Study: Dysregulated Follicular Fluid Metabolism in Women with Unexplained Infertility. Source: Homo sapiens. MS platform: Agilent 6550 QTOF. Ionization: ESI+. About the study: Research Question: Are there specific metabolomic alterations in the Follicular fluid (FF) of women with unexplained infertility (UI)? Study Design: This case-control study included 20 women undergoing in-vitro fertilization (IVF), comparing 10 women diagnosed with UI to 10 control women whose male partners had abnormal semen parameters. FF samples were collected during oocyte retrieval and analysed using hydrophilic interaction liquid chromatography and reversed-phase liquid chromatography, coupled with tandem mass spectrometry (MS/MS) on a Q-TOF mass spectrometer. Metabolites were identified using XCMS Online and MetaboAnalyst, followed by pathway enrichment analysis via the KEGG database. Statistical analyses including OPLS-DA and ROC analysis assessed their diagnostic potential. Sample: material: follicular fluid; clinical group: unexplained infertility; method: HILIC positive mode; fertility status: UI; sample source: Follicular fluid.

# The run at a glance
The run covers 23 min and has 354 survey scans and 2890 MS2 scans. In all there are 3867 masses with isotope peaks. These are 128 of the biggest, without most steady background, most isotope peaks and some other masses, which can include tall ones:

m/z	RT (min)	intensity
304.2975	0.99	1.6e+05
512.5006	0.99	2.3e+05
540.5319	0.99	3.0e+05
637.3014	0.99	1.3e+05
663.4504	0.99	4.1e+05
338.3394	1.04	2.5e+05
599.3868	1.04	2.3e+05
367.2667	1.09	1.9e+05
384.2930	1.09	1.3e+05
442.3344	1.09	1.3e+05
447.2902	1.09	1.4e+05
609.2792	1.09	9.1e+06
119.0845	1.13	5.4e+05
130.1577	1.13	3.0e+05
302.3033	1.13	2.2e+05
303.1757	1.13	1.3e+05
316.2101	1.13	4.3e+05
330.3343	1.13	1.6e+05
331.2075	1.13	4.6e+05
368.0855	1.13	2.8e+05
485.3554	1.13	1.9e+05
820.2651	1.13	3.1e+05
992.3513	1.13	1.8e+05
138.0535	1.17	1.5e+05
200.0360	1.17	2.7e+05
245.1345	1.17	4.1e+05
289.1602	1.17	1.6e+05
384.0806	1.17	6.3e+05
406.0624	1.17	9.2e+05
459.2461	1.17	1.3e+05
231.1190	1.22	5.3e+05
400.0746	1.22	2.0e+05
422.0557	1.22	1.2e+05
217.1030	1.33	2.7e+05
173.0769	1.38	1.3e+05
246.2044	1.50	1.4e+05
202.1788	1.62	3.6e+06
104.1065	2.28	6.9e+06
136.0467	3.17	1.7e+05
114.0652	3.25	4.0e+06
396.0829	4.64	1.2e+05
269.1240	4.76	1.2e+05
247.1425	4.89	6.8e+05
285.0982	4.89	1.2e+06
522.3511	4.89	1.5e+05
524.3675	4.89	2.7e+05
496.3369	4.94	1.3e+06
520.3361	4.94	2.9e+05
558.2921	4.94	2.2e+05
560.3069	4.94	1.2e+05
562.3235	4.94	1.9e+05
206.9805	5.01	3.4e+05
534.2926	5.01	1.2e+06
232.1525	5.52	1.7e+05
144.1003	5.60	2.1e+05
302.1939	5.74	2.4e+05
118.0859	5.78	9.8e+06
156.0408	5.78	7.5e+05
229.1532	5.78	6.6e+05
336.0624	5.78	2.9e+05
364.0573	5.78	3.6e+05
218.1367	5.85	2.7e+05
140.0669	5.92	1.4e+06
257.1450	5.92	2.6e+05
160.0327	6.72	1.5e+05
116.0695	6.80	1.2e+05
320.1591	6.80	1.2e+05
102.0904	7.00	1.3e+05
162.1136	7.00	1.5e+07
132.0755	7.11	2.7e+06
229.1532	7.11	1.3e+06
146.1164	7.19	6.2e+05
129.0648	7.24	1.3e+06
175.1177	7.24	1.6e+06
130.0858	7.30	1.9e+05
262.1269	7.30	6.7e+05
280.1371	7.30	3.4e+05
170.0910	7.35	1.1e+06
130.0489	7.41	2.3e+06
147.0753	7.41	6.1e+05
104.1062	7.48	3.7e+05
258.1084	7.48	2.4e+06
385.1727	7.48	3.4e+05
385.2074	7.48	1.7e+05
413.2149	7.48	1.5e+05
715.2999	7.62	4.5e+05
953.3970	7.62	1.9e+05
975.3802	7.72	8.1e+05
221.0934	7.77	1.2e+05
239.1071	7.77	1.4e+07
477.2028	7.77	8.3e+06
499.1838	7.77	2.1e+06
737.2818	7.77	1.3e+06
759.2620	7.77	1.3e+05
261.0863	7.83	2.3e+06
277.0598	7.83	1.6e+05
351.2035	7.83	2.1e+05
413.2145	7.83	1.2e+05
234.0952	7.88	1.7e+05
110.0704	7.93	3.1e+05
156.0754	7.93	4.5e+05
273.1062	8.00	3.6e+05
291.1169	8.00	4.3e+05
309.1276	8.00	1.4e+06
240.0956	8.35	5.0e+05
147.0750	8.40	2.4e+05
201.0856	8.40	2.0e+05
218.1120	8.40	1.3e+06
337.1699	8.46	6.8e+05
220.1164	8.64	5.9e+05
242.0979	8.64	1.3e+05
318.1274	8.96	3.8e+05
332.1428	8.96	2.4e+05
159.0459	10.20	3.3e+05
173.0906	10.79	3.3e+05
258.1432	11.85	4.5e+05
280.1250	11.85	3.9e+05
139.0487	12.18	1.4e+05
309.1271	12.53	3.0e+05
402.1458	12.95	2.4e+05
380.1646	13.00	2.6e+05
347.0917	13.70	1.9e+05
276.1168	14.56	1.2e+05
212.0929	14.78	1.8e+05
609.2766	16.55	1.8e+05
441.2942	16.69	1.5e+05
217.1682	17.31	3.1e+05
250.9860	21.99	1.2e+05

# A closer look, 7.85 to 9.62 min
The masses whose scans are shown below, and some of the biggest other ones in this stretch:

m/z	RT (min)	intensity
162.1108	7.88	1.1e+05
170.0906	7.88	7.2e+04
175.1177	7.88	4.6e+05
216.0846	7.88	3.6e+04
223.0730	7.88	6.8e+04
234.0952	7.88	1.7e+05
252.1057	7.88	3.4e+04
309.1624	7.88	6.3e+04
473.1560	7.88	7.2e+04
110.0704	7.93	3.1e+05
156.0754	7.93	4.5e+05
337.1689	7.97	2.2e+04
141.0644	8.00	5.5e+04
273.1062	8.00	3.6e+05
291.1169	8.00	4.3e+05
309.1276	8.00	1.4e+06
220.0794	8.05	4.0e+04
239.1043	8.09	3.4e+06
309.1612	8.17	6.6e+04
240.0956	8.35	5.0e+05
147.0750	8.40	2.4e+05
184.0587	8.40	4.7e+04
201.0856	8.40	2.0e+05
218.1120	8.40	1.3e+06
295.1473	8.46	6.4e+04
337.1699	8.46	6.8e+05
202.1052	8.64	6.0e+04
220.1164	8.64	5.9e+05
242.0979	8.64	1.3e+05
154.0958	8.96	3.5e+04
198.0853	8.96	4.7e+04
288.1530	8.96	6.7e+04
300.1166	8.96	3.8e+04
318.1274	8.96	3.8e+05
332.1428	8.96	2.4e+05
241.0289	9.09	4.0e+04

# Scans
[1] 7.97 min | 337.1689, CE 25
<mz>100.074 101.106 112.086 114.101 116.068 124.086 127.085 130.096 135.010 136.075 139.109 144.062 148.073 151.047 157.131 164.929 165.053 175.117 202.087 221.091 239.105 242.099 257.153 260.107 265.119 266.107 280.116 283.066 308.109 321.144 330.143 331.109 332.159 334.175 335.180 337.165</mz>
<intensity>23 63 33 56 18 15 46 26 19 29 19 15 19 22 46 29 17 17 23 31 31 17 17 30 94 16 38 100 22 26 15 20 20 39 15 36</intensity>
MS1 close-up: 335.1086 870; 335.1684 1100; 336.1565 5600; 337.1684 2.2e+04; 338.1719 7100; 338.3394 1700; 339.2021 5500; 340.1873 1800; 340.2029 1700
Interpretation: Neutral losses: C6H10O5 to 175.117. By mass alone: 136.075 C8H10NO+, 124.086 C6H10N3+, 114.101 C5H12N3+, 112.086 C5H10N3+, 101.106 C5H13N2+. Commonly read as 136.075 (tyrosine immonium), though other structures fit. No confident formula. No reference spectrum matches.

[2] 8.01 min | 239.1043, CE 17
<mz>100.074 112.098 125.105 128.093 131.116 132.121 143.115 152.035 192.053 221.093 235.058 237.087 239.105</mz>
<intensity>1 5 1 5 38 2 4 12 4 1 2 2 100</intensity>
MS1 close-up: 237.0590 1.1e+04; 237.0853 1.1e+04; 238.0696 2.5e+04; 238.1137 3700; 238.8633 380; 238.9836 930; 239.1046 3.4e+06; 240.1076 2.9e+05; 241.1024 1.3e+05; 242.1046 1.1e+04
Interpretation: Tentative: 4-(2-Hydroxyethyl)-1-piperazineethanesulfonic acid (C8H18N2O4S, [M+H]+), O=S(=O)([O-])CCN1CC[NH+](CCO)CC1, or a close isomer. (Organoheterocyclic compounds > Diazinanes).
Peaks: 100.074 = C5H10NO+ | 131.116 = C6H15N2O+ | 152.035 = C4H10NO3S+ (C4H9NO lost) | 221.093 = C8H17N2O3S+ (H2O lost) | 239.105 = C8H19N2O4S+ (precursor)

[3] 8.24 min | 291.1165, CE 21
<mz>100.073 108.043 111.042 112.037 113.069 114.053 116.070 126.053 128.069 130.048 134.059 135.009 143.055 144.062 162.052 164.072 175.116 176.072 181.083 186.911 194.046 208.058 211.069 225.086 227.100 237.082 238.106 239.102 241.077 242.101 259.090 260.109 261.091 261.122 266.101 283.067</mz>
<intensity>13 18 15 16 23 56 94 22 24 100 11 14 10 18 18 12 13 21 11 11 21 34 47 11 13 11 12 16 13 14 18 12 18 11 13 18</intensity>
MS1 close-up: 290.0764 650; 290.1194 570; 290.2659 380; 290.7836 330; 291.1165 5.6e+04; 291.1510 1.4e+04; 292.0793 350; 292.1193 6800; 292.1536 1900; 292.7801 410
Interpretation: Tentative composition C11H19N2O7+. Confidence 0.70.
Peaks: 108.043 = C6H6NO+ | 112.037 = C5H6NO2+ | 114.053 = C5H8NO2+ | 116.070 = C5H10NO2+ | 126.053 = C6H8NO2+ | 128.069 = C6H10NO2+ | 130.048 = C5H8NO3+ | 134.059 = C8H8NO+ | 181.083 = C10H13O3+ | 208.058 = C10H10NO4+ | 211.069 = C9H11N2O4+ | 225.086 = C10H13N2O4+ | 227.100 = C10H15N2O4+ (CH2O2 + H2O lost) | 259.090 = C10H15N2O6+ (CH4O lost)

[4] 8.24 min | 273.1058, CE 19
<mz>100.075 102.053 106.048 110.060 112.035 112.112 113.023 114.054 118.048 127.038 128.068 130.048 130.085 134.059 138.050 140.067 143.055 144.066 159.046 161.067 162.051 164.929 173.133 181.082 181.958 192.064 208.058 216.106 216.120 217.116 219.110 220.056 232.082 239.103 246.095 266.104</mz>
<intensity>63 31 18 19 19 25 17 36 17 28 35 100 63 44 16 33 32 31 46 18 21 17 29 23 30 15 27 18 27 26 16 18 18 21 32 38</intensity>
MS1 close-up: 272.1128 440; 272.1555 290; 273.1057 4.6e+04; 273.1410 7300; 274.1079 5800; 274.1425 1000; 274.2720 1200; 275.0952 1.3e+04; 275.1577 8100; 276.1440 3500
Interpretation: Tentative composition C11H17N2O6+.

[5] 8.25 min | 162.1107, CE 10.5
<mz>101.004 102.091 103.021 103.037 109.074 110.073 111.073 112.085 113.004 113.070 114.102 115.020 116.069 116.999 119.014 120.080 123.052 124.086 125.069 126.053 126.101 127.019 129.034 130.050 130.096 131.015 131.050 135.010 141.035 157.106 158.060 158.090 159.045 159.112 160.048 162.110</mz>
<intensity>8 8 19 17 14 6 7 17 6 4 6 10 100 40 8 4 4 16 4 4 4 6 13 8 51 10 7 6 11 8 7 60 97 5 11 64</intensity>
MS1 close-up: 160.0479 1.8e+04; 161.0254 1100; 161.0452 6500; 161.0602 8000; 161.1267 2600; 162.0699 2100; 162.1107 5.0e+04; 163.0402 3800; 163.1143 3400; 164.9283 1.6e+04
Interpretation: Tentative composition C7H16NO3+. The call may need more than this one scan. Much of the strong signal is not assigned to this ion.

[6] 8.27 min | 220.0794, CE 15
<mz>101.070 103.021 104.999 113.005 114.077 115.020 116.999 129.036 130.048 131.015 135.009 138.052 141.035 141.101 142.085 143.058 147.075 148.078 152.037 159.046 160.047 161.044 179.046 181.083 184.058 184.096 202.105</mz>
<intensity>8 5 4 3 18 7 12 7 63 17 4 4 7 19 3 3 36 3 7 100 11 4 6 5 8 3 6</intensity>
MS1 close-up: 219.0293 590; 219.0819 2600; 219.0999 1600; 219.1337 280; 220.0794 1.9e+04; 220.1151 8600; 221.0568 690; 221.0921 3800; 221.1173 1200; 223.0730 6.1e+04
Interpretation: By mass alone: 147.075 C5H11N2O3+, 130.048 C5H8NO3+, 101.070 C4H9N2O+. No confident formula. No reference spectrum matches.

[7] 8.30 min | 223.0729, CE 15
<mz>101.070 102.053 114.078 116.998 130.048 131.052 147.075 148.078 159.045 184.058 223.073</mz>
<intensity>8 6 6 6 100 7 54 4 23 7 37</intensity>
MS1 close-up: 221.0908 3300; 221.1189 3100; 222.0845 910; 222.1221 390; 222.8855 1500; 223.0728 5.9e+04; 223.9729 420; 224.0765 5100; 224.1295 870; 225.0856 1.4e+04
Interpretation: Formula candidates: C7H15N2O4S+ 0.60. Top candidate: [M+H]+ of C7H14N2O4S. If C7H15N2O4S+: fragments: 147.075 C5H11N2O3+, 130.048 C5H8NO3+, 101.070 C4H9N2O+. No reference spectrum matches.

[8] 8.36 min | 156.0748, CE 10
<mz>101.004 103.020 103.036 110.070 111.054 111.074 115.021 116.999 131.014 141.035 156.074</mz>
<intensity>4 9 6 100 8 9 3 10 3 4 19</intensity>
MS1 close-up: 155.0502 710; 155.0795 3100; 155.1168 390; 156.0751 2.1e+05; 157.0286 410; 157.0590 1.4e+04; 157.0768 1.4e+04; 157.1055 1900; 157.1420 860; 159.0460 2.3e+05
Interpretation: C6H9N3O2, seen as [M+H]+; assigned to histidine, NC(Cc1c[nH]cn1)C(=O)O. Confidence 0.92. Likely class: Carboxylic acids and derivatives.
Peaks: 110.070 = C5H8N3+ histidine immonium | 111.054 = C5H7N2O+ (CH3NO lost) | 156.074 = C6H10N3O2+ (precursor)
Candidates for C6H9N3O2 [M+H]+, with the chance of each: histidine, NC(Cc1c[nH]cn1)C(=O)O 0.92 | none of these 0.08

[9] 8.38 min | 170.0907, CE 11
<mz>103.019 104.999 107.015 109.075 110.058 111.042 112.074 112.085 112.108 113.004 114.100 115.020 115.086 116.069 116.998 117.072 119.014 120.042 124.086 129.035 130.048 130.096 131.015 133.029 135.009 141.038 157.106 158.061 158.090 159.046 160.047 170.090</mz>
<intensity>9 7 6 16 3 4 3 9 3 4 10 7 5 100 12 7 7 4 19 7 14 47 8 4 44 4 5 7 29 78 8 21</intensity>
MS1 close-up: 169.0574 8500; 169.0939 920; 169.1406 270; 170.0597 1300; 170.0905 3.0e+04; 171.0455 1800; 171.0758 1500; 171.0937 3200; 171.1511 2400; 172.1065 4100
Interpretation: Ion C7H12N3O2+, likely [M+H]+ of C7H11N3O2; structure open. This scan alone may not settle the call. Confidence 0.90.
Peaks: 109.075 = C6H9N2+ (CH3NO2 lost) | 112.085 = C5H10N3+ (C2H2O2 lost) | 115.086 = C5H11N2O+ (C2HNO lost) | 116.069 = C5H10NO2+ (C2H2N2 lost) | 124.086 = C6H10N3+ (CH2O2 lost) | 170.090 = C7H12N3O2+ (precursor)
Candidates, with the chance of each: 1-Methyl-L-histidine, Cn1cnc(CC(N)C(=O)O)c1 as [M+H]+ 0.07 | 3-methylhistidine, C[n+]1c[nH]cc1CC(N)C(=O)O as [M+H]+ 0.04 | none of these 0.89

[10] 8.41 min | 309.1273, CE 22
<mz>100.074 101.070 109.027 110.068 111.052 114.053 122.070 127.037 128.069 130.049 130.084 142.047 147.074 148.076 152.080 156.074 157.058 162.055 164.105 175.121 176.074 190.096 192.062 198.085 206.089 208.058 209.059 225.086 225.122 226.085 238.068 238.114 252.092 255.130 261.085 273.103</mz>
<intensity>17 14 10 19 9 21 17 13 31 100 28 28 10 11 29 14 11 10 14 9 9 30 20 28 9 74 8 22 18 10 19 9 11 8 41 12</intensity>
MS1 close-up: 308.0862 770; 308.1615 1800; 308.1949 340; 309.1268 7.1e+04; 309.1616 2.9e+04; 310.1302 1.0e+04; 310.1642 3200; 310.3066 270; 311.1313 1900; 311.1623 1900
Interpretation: [M+H]+ of C11H20N2O8; a weak lead is NC(=O)CCC(NCC(=O)C(O)C(O)C(O)CO)C(=O)O or something close to it. This scan alone may not settle the call. Confidence 0.50.
Peaks: 100.074 = C5H10NO+ | 101.070 = C4H9N2O+ | 109.027 = C6H5O2+ | 114.053 = C5H8NO2+ | 128.069 = C6H10NO2+ | 130.049 = C5H8NO3+ | 130.084 = C6H12NO2+ | 164.105 = C10H14NO+ | 208.058 = C10H10NO4+ | 225.086 = C10H13N2O4+ | 238.068 = C11H12NO5+
Candidates for C11H20N2O8 [M+H]+, with the chance of each: NC(=O)CCC(NCC(=O)C(O)C(O)C(O)CO)C(=O)O 0.28 | none of these 0.72

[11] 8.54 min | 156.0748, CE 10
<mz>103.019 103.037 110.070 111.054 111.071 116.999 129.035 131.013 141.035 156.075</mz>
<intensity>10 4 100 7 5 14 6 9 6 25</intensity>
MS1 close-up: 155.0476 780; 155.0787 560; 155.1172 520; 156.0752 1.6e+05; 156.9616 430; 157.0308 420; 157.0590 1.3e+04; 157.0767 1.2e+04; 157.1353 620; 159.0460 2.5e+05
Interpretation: C6H9N3O2, seen as [M+H]+; assigned to histidine, NC(Cc1c[nH]cn1)C(=O)O. Confidence 0.92. Likely class: Carboxylic acids and derivatives.
Peaks: 110.070 = C5H8N3+ histidine immonium | 111.054 = C5H7N2O+ (CH3NO lost) | 156.075 = C6H10N3O2+ (precursor)
Candidates for C6H9N3O2 [M+H]+, with the chance of each: histidine, NC(Cc1c[nH]cn1)C(=O)O 0.92 | none of these 0.08

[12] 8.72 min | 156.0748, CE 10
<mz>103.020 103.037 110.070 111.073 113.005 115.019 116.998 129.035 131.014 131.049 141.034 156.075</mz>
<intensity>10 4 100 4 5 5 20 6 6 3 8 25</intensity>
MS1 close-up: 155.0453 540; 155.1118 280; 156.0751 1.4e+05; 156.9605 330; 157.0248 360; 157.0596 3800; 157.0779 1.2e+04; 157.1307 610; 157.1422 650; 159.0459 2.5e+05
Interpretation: C6H9N3O2, seen as [M+H]+; assigned to histidine, NC(Cc1c[nH]cn1)C(=O)O. Confidence 0.93. Likely class: Carboxylic acids and derivatives.
Peaks: 110.070 = C5H8N3+ histidine immonium | 156.075 = C6H10N3O2+ (precursor)
Candidates for C6H9N3O2 [M+H]+, with the chance of each: histidine, NC(Cc1c[nH]cn1)C(=O)O 0.93 | none of these 0.07

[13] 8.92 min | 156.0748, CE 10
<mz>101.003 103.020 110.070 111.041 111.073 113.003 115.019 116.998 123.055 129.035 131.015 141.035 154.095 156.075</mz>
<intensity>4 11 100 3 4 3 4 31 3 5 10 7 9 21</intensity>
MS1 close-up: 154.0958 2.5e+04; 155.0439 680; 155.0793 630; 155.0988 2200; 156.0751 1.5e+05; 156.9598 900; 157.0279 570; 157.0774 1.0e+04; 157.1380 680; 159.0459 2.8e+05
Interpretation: C6H9N3O2, seen as [M+H]+; assigned to histidine, NC(Cc1c[nH]cn1)C(=O)O. Confidence 0.92. Likely class: Carboxylic acids and derivatives.
Peaks: 110.070 = C5H8N3+ histidine immonium | 156.075 = C6H10N3O2+ (precursor)
Candidates for C6H9N3O2 [M+H]+, with the chance of each: histidine, NC(Cc1c[nH]cn1)C(=O)O 0.92 | none of these 0.08

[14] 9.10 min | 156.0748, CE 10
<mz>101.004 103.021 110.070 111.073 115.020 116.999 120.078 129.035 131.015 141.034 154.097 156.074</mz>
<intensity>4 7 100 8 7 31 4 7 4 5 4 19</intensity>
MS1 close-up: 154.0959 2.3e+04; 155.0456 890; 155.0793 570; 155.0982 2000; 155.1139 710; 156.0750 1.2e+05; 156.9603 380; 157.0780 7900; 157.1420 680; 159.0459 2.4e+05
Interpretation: C6H9N3O2, seen as [M+H]+; assigned to histidine, NC(Cc1c[nH]cn1)C(=O)O. Confidence 0.92. Likely class: Carboxylic acids and derivatives.
Peaks: 110.070 = C5H8N3+ histidine immonium | 156.074 = C6H10N3O2+ (precursor)
Candidates for C6H9N3O2 [M+H]+, with the chance of each: histidine, NC(Cc1c[nH]cn1)C(=O)O 0.92 | none of these 0.08

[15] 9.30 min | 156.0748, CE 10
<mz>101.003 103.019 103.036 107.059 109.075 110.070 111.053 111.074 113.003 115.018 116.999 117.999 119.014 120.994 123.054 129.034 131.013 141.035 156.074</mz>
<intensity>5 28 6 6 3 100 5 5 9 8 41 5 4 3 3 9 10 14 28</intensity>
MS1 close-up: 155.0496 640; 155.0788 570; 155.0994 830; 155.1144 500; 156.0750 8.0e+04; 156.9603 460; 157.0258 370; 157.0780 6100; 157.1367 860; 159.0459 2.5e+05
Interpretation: C6H9N3O2, seen as [M+H]+; assigned to histidine, NC(Cc1c[nH]cn1)C(=O)O. Confidence 0.91. Likely class: Carboxylic acids and derivatives.
Peaks: 110.070 = C5H8N3+ histidine immonium | 156.074 = C6H10N3O2+ (precursor)
Candidates for C6H9N3O2 [M+H]+, with the chance of each: histidine, NC(Cc1c[nH]cn1)C(=O)O 0.91 | none of these 0.09

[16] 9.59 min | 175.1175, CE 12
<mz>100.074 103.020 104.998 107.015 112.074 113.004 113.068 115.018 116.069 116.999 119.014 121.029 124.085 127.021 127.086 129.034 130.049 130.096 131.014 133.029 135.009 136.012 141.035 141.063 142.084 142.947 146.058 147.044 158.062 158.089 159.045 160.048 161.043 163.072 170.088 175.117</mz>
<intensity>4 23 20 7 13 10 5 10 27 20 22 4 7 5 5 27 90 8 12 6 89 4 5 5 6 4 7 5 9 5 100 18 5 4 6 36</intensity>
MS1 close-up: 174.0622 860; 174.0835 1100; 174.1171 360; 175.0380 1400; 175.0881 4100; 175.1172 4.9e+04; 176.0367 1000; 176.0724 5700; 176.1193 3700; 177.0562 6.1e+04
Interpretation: Tentative composition C6H15N4O2+. Much of the strong signal is not assigned to this ion.

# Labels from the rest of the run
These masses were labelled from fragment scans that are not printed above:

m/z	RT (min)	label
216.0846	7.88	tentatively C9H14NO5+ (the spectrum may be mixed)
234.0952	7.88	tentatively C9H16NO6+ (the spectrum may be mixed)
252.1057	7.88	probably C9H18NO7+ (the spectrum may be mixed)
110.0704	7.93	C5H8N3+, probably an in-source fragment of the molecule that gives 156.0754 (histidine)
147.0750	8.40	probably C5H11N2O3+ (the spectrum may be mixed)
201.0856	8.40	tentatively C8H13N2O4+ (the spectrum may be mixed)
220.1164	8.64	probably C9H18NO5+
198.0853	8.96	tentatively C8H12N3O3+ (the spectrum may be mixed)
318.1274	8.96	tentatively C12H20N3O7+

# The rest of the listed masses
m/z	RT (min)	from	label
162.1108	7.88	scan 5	tentatively C7H16NO3+ (the spectrum may be mixed)
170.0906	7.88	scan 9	probably C7H11N3O2 [M+H]+
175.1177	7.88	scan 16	tentatively C6H15N4O2+ (the spectrum may be mixed)
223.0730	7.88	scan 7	unlabelled
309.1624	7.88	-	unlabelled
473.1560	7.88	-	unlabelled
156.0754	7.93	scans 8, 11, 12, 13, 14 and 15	histidine, C6H9N3O2 [M+H]+
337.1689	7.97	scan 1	unlabelled
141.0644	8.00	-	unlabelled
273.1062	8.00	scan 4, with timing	probably [M+H-2H2O]+ of the molecule that gives 309.1276 (tentatively NC(=O)CCC(NCC(=O)C(O)C(O)C(O)CO)C(=O)O or an isomer)
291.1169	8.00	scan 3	tentatively C11H19N2O7+
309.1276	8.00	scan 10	tentatively NC(=O)CCC(NCC(=O)C(O)C(O)C(O)CO)C(=O)O or an isomer, C11H20N2O8 [M+H]+
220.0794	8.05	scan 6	unlabelled
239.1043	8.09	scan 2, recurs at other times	tentatively 4-(2-Hydroxyethyl)-1-piperazineethanesulfonic acid or an isomer, C8H18N2O4S [M+H]+, usually a lab contaminant (perhaps background, or a peak's tail)
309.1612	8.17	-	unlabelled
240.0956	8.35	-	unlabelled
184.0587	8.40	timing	probably [M+H-NH3]+ of the molecule that gives 201.0856 (tentatively C8H12N2O4)
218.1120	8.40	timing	probably [M+NH4]+ of the molecule that gives 201.0856 (tentatively C8H12N2O4)
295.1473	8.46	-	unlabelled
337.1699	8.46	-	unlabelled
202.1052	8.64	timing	probably [M+H-H2O]+ of the molecule that gives 220.1164 (C9H17NO5)
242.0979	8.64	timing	probably [M+Na]+ of the molecule that gives 220.1164 (C9H17NO5)
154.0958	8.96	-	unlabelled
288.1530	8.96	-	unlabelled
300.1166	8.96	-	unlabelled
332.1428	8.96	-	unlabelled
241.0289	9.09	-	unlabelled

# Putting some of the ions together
- At 7.93 min, 2 masses probably come from one molecule, histidine (C6H9N3O2): 156.0754 [M+H]+ and 110.0704 fragment.
- At 8.00 min, 2 masses probably come from one molecule, tentatively NC(=O)CCC(NCC(=O)C(O)C(O)C(O)CO)C(=O)O or an isomer (C11H20N2O8): 309.1276 [M+H]+ and 273.1062 [M+H-2H2O]+.
- At 8.40 min, 3 masses probably come from one molecule, C8H12N2O4: 201.0856 [M+H]+, 218.1120 [M+NH4]+ and 184.0587 [M+H-NH3]+.
- At 8.64 min, 3 masses probably come from one molecule, C9H17NO5: 220.1164 [M+H]+, 242.0979 [M+Na]+ and 202.1052 [M+H-H2O]+.